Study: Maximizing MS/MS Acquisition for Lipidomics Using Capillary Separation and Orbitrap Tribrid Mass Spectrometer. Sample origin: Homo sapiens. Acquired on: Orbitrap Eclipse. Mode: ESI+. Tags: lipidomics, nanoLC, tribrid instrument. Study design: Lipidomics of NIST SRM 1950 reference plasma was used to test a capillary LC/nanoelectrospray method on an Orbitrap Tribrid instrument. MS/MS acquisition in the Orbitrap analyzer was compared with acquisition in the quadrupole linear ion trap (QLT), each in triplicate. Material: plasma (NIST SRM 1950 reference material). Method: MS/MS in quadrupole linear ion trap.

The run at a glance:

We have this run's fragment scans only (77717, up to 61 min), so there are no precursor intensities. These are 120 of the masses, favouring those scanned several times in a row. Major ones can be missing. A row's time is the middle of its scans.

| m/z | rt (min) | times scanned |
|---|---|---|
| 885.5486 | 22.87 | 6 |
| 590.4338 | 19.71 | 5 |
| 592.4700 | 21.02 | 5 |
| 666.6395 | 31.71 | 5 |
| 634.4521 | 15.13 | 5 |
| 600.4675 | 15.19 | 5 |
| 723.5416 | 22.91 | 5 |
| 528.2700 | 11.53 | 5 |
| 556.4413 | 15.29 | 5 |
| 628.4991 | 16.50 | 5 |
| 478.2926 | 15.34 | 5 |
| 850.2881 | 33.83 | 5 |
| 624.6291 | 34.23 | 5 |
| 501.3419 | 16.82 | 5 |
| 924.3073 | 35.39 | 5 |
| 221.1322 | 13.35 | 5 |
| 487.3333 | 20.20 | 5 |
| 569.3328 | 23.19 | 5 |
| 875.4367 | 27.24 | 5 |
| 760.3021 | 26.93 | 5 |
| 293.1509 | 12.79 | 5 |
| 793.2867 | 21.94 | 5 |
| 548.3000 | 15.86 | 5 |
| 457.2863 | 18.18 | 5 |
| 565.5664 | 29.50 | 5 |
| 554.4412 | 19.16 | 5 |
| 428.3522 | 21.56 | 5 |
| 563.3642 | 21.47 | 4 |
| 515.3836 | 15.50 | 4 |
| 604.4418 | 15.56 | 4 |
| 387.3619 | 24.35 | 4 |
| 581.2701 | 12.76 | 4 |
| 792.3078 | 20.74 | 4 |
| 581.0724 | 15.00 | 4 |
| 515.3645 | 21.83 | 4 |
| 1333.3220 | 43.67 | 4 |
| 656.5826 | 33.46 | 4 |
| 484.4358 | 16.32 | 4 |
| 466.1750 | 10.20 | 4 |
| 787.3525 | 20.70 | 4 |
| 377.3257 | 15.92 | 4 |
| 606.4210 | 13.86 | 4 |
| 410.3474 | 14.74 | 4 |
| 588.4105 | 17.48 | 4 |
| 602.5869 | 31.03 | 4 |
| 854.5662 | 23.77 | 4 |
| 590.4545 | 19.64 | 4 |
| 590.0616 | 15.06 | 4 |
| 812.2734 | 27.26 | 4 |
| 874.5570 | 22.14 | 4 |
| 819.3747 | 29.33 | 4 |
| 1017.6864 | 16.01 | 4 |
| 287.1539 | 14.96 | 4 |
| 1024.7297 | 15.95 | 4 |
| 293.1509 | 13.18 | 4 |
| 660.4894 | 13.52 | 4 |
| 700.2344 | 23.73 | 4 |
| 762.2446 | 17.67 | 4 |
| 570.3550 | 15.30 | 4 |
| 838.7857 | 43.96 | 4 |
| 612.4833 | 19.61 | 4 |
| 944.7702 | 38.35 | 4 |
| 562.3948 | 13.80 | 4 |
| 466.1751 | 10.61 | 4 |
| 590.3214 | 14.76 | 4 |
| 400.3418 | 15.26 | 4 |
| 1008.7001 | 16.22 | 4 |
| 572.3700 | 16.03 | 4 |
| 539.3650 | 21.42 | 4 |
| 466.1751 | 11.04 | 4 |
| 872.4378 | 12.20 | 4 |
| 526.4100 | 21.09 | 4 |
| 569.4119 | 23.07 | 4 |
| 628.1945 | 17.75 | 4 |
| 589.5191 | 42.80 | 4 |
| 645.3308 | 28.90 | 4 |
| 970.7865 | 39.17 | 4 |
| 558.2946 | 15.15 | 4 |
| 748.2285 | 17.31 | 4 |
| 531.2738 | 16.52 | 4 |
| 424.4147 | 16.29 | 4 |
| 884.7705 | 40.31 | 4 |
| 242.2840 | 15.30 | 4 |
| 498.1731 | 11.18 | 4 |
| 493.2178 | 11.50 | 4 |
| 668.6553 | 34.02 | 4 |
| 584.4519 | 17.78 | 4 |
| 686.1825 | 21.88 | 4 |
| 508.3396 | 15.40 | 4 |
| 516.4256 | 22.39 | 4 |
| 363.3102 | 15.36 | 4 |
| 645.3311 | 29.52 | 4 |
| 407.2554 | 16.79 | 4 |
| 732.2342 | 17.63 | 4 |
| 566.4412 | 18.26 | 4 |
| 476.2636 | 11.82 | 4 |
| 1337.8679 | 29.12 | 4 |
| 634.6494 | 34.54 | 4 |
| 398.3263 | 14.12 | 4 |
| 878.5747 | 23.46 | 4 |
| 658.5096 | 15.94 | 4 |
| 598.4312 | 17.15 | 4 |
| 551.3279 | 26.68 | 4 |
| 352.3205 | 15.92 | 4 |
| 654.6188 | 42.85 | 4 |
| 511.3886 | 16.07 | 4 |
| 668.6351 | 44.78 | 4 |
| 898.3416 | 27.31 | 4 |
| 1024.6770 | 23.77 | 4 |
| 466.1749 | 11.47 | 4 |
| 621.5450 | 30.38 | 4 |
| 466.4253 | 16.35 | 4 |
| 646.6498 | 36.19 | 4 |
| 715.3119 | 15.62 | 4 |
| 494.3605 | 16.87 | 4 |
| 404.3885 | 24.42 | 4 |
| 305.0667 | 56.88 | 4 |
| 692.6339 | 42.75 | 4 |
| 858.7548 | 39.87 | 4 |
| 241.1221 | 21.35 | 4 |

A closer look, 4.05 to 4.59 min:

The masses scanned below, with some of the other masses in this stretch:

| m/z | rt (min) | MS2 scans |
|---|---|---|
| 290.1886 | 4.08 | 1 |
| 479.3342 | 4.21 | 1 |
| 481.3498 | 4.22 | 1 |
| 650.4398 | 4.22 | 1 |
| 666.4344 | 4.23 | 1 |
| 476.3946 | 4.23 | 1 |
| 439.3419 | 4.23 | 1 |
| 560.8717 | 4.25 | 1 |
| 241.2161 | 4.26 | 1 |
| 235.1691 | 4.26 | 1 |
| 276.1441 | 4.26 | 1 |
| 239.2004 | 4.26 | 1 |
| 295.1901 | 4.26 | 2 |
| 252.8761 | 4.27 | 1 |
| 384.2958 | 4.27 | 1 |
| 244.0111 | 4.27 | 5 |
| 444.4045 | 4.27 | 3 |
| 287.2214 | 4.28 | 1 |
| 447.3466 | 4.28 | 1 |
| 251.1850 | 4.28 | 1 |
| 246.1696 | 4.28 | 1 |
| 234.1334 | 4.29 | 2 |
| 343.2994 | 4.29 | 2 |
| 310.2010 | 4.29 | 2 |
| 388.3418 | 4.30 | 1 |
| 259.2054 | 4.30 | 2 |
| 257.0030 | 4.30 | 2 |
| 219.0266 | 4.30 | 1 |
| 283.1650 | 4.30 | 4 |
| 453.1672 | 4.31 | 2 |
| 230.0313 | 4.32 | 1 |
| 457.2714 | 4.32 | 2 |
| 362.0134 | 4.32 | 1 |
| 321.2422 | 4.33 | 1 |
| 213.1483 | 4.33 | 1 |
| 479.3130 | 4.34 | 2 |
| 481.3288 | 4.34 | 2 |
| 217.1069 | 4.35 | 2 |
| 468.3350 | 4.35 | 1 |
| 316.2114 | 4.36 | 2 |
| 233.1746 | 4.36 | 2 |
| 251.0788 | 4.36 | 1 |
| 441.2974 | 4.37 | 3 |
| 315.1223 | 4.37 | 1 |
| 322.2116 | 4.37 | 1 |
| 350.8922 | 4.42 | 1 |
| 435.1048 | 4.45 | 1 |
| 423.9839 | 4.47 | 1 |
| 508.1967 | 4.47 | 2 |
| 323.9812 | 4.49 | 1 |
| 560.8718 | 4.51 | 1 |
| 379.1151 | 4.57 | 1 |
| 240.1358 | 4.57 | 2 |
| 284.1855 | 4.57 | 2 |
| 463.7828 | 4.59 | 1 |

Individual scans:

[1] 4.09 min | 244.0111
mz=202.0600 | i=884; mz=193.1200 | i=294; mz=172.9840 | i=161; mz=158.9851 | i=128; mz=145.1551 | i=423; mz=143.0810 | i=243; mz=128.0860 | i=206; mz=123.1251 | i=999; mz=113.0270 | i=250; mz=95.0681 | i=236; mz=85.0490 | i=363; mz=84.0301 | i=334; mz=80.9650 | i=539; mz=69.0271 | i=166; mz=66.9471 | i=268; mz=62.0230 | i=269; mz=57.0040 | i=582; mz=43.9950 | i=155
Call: Formula: undetermined. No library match.

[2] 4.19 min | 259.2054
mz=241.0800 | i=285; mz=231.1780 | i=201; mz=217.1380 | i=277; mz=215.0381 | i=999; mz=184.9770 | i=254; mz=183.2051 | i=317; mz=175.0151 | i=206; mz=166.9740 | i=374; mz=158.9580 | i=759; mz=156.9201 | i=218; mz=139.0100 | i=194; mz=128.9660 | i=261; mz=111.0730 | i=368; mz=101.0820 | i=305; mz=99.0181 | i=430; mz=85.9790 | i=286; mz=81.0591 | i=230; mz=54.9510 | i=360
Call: Formula: undetermined. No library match.

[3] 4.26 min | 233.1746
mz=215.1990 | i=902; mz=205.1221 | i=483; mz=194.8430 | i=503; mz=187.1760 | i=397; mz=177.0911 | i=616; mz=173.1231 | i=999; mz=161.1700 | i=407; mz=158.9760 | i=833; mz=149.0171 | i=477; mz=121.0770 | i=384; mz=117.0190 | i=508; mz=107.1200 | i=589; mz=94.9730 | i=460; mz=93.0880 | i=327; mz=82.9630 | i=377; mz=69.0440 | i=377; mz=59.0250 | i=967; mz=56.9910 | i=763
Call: Formula: undetermined. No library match.

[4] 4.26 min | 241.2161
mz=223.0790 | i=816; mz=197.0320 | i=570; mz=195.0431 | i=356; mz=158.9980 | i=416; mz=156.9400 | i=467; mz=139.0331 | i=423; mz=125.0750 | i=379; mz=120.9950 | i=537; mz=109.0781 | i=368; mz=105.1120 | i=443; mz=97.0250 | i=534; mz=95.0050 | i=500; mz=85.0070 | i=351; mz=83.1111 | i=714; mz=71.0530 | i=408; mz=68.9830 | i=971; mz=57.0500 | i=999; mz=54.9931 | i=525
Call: Formula: undetermined. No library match.

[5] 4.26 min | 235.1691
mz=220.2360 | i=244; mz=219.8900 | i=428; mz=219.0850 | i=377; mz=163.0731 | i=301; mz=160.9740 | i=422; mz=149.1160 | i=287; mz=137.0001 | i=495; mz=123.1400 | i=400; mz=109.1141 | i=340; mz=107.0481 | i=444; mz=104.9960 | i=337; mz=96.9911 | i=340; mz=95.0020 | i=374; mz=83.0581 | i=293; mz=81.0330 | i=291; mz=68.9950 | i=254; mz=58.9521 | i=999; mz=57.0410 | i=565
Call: Tentative composition C15H23O2+. Much of the strong signal is not assigned to this ion.

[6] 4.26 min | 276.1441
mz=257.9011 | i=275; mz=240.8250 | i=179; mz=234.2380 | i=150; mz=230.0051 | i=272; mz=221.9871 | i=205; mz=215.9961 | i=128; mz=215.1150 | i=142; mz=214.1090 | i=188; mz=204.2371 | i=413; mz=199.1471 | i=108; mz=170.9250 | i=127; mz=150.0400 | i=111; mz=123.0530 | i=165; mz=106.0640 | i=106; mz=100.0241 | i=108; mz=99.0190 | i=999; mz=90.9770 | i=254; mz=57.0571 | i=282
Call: Formula: undetermined. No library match.

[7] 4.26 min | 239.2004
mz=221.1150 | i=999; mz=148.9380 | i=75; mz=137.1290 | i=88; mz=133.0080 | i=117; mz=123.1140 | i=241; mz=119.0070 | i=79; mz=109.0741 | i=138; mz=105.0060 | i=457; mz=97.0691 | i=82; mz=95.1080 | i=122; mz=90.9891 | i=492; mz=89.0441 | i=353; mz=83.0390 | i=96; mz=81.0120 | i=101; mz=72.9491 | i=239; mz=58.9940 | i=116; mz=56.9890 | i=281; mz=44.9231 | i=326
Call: Tentative composition C15H27O2+. Much of the strong signal is not assigned to this ion.

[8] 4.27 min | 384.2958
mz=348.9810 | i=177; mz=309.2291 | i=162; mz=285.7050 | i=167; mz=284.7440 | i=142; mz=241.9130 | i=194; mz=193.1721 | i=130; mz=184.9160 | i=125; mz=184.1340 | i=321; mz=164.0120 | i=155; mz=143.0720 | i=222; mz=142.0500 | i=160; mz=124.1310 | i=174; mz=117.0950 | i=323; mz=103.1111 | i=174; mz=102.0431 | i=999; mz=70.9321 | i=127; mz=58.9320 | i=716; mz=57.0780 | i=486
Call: Formula: undetermined. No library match.

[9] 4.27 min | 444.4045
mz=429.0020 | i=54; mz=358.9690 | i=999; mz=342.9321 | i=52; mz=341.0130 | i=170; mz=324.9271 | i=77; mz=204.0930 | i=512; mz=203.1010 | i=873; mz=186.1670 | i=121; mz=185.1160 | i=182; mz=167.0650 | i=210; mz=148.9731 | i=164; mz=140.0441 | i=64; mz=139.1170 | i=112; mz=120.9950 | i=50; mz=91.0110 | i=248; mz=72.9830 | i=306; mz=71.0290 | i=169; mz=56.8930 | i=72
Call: Tentative composition C26H54NO4+. Much of the strong signal is not assigned to this ion.

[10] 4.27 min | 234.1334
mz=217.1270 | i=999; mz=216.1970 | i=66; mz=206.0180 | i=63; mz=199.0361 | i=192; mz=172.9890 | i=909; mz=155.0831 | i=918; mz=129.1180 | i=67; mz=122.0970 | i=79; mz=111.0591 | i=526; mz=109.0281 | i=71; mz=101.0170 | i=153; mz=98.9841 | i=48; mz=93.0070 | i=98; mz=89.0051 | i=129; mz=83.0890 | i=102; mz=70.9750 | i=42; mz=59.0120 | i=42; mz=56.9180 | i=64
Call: Tentative composition C10H20NO5+. Much of the strong signal is not assigned to this ion.

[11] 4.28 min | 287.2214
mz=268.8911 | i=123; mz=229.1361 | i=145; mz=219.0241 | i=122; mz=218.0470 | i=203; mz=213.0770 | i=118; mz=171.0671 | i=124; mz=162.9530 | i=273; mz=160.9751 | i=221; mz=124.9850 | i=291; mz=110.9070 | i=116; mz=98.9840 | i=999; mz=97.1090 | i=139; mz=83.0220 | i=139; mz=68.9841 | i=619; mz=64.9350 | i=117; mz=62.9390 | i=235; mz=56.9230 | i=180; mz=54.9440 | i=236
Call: Formula: undetermined. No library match.

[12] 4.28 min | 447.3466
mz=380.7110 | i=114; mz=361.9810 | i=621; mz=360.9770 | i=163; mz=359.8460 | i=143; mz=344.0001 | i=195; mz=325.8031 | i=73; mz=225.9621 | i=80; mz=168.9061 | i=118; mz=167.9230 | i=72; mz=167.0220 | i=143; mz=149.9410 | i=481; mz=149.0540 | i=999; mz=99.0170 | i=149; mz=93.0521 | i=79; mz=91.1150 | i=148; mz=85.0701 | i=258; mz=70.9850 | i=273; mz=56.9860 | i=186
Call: Tentative composition C28H47O4+. Much of the strong signal is not assigned to this ion.

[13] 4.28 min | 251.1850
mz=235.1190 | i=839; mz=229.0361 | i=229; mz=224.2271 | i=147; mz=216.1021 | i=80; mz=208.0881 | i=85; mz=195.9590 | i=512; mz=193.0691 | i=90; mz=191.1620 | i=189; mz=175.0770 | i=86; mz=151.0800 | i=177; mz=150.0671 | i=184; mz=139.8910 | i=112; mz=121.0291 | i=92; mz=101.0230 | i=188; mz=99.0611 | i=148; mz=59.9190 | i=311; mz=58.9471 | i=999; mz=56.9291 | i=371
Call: Formula: undetermined. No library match.

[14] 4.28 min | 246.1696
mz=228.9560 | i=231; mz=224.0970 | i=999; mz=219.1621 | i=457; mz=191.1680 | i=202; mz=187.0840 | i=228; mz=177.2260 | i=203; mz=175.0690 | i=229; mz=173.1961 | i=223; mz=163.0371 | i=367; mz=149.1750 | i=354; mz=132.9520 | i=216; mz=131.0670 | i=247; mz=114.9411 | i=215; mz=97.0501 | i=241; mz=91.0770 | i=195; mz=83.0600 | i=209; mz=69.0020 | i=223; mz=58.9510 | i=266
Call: Tentative composition C12H24NO4+. Much of the strong signal is not assigned to this ion.

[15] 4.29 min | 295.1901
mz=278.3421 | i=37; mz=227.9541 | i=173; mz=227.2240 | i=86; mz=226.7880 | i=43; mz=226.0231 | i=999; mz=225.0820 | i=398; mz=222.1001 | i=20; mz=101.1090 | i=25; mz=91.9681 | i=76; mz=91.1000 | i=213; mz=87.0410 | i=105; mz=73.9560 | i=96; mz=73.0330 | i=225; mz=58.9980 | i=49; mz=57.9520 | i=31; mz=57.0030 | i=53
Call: Likely siloxane background ion. This scan alone may not settle the call.

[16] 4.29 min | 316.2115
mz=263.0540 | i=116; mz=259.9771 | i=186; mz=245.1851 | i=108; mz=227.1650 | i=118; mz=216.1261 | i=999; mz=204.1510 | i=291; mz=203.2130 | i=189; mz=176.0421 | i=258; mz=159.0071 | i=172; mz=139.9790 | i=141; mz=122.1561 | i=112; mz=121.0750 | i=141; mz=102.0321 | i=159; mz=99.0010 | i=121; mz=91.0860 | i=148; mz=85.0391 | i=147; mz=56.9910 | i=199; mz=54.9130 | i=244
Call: Formula: undetermined. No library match.

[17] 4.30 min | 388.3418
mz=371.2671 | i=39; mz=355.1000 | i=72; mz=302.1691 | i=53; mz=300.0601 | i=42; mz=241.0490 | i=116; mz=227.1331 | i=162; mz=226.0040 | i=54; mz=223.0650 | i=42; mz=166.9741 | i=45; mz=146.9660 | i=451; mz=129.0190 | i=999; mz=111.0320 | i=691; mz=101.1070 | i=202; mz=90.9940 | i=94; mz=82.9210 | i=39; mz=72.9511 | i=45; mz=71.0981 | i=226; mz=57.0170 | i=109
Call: Tentative composition C22H46NO4+. This scan alone may not settle the call.

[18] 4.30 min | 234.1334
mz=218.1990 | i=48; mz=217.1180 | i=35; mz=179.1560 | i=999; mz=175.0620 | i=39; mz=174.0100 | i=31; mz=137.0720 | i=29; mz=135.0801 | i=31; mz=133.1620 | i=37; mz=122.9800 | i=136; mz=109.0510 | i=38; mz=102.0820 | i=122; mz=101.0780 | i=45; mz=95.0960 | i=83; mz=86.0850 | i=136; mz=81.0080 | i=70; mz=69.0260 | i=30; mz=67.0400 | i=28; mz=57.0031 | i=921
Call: Tentative composition C10H20NO5+. This scan alone may not settle the call. Much of the strong signal is not assigned to this ion.

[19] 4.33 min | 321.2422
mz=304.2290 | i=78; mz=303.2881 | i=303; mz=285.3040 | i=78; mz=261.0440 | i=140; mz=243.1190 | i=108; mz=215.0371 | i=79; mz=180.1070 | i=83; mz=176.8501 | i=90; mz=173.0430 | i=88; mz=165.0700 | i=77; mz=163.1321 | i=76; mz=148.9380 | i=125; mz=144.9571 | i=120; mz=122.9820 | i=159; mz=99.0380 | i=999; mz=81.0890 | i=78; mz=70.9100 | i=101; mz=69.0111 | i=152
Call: Formula: undetermined. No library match.

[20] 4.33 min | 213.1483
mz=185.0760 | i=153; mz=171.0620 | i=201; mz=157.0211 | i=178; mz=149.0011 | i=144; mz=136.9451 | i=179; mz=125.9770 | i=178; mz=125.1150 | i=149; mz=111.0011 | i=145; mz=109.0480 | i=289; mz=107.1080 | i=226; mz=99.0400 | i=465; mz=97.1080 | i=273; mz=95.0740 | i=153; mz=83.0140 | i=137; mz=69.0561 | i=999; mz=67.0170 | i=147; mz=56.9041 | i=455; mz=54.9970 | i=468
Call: Formula: undetermined. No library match.

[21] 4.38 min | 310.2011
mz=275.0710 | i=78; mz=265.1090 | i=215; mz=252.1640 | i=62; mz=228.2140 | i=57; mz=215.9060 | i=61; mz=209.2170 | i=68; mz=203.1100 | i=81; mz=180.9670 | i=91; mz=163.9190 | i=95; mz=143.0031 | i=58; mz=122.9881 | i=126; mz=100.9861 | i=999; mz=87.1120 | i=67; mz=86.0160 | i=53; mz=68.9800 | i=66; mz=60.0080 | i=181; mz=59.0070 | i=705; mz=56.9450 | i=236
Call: Tentative composition C17H28NO4+.

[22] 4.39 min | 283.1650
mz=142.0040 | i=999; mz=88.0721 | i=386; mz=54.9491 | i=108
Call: Tentative composition C14H23N2O4+. This scan alone may not settle the call.
Structure candidates for C7H11NO2 [2M+H]+, most likely first: 1-morpholin-4-ylprop-2-en-1-one, C=CC(=O)N1CCOCC1: 0.24 | none of these: 0.76

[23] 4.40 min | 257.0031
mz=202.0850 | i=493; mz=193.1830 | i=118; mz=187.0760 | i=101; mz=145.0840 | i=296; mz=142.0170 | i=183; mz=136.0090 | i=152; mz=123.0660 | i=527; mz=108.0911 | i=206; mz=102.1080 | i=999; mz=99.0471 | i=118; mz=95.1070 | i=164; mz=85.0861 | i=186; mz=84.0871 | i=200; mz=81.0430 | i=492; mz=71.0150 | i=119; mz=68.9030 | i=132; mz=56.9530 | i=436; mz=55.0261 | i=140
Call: Formula: undetermined. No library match.

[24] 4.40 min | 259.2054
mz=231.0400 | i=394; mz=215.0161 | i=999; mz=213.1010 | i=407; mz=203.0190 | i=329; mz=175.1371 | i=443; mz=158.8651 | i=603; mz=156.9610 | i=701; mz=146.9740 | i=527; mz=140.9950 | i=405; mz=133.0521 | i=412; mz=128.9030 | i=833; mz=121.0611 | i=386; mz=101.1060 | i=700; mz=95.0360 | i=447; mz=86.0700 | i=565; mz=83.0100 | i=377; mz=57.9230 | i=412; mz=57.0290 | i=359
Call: Formula: undetermined. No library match.

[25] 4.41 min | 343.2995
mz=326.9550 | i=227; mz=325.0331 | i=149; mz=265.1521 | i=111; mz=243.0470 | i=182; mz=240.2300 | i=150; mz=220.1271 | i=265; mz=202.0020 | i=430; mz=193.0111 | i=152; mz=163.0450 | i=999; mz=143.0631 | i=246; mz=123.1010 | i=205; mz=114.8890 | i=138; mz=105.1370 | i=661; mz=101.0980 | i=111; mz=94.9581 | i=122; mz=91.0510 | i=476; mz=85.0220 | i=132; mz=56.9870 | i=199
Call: Formula: undetermined. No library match.

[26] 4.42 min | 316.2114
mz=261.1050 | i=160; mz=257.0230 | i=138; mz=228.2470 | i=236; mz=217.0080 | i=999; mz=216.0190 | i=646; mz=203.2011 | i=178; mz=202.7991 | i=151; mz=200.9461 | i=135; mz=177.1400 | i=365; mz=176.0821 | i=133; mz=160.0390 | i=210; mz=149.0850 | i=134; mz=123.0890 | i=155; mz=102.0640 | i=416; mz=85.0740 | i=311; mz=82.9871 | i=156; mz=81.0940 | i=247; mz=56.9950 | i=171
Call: Tentative composition C16H30NO5+. This scan alone may not settle the call. Much of the strong signal is not assigned to this ion.

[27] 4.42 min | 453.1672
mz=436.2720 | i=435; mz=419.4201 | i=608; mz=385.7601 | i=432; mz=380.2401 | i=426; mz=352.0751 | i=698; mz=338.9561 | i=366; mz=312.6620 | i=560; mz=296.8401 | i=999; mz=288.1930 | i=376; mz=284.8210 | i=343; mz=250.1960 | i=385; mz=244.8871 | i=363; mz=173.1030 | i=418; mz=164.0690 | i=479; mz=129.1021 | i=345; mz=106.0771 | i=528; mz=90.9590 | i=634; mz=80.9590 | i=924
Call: Formula: undetermined. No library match.

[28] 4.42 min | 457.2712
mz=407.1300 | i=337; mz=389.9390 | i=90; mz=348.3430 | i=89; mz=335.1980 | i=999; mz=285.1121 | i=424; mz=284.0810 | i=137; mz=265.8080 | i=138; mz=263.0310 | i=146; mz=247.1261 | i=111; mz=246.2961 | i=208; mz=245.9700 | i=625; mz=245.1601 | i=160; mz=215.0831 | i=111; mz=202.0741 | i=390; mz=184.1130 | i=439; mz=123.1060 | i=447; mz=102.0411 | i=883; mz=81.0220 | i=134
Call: Tentative composition C27H33N6O+.

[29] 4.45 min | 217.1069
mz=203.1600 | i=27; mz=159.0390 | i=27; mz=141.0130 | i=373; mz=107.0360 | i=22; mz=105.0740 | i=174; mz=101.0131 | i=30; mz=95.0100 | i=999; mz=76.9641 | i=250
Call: Tentative composition C10H17O5+. This ion alone may not settle the call. Much of the strong signal is not assigned to this ion.

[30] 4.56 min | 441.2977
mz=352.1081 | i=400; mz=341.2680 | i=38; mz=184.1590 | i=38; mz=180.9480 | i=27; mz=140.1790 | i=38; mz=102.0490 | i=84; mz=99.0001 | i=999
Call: Tentative composition C26H42NaO4+. This ion alone may not settle the call. Much of the strong signal is not assigned to this ion.

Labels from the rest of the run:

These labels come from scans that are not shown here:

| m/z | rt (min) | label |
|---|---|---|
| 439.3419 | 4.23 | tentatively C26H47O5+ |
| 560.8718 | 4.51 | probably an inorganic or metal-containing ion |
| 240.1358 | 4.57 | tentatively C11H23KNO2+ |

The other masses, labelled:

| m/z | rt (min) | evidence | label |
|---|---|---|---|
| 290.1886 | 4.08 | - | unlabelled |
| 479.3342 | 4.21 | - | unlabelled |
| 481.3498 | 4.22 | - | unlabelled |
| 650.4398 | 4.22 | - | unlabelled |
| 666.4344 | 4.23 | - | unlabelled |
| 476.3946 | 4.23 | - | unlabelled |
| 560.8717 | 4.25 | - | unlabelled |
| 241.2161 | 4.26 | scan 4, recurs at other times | unlabelled (perhaps background, or a peak's tail) |
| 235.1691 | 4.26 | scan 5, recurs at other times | tentatively C15H23O2+ (the spectrum may be mixed) (perhaps background, or a peak's tail) |
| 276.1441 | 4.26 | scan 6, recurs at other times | unlabelled (perhaps background, or a peak's tail) |
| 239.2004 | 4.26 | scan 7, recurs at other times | tentatively C15H27O2+ (the spectrum may be mixed) (perhaps background, or a peak's tail) |
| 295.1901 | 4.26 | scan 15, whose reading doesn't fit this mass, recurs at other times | unlabelled (perhaps background, or a peak's tail) |
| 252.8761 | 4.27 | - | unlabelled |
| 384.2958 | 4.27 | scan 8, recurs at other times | unlabelled (perhaps background, or a peak's tail) |
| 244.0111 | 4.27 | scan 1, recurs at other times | unlabelled (perhaps background, or a peak's tail) |
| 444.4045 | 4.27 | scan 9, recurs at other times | tentatively C26H54NO4+ (the spectrum may be mixed) (perhaps background, or a peak's tail) |
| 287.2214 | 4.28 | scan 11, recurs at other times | unlabelled (perhaps background, or a peak's tail) |
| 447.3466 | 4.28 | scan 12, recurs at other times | tentatively C28H47O4+ (the spectrum may be mixed) (perhaps background, or a peak's tail) |
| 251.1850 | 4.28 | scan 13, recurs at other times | unlabelled (perhaps background, or a peak's tail) |
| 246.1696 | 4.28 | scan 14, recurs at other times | tentatively C12H24NO4+ (the spectrum may be mixed) (perhaps background, or a peak's tail) |
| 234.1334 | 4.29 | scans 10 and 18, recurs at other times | tentatively C10H20NO5+ (the spectrum may be mixed) (perhaps background, or a peak's tail) |
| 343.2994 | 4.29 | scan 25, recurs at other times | unlabelled (perhaps background, or a peak's tail) |
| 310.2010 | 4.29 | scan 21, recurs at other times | tentatively C17H28NO4+ (perhaps background, or a peak's tail) |
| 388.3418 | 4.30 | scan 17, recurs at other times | tentatively C22H46NO4+ (perhaps background, or a peak's tail) |
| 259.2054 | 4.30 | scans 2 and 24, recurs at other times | unlabelled (perhaps background, or a peak's tail) |
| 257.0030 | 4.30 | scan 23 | unlabelled |
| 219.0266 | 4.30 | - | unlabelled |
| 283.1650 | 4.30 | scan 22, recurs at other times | tentatively C14H23N2O4+ (perhaps background, or a peak's tail) |
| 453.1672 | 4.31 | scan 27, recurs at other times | unlabelled (perhaps background, or a peak's tail) |
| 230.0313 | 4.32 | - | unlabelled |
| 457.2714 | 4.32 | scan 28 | tentatively C27H33N6O+ |
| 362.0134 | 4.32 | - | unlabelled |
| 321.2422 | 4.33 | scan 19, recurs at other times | unlabelled (perhaps background, or a peak's tail) |
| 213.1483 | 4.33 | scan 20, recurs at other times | unlabelled (perhaps background, or a peak's tail) |
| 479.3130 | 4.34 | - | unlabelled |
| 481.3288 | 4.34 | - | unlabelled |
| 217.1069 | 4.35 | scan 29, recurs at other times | tentatively C10H17O5+ (the spectrum may be mixed) (perhaps background, or a peak's tail) |
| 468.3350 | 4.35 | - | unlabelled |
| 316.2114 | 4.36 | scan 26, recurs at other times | tentatively C16H30NO5+ (the spectrum may be mixed) (perhaps background, or a peak's tail) |
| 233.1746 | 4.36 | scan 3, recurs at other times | unlabelled (perhaps background, or a peak's tail) |
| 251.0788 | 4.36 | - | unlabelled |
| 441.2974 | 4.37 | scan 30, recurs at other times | tentatively C26H42NaO4+ (the spectrum may be mixed) (perhaps background, or a peak's tail) |
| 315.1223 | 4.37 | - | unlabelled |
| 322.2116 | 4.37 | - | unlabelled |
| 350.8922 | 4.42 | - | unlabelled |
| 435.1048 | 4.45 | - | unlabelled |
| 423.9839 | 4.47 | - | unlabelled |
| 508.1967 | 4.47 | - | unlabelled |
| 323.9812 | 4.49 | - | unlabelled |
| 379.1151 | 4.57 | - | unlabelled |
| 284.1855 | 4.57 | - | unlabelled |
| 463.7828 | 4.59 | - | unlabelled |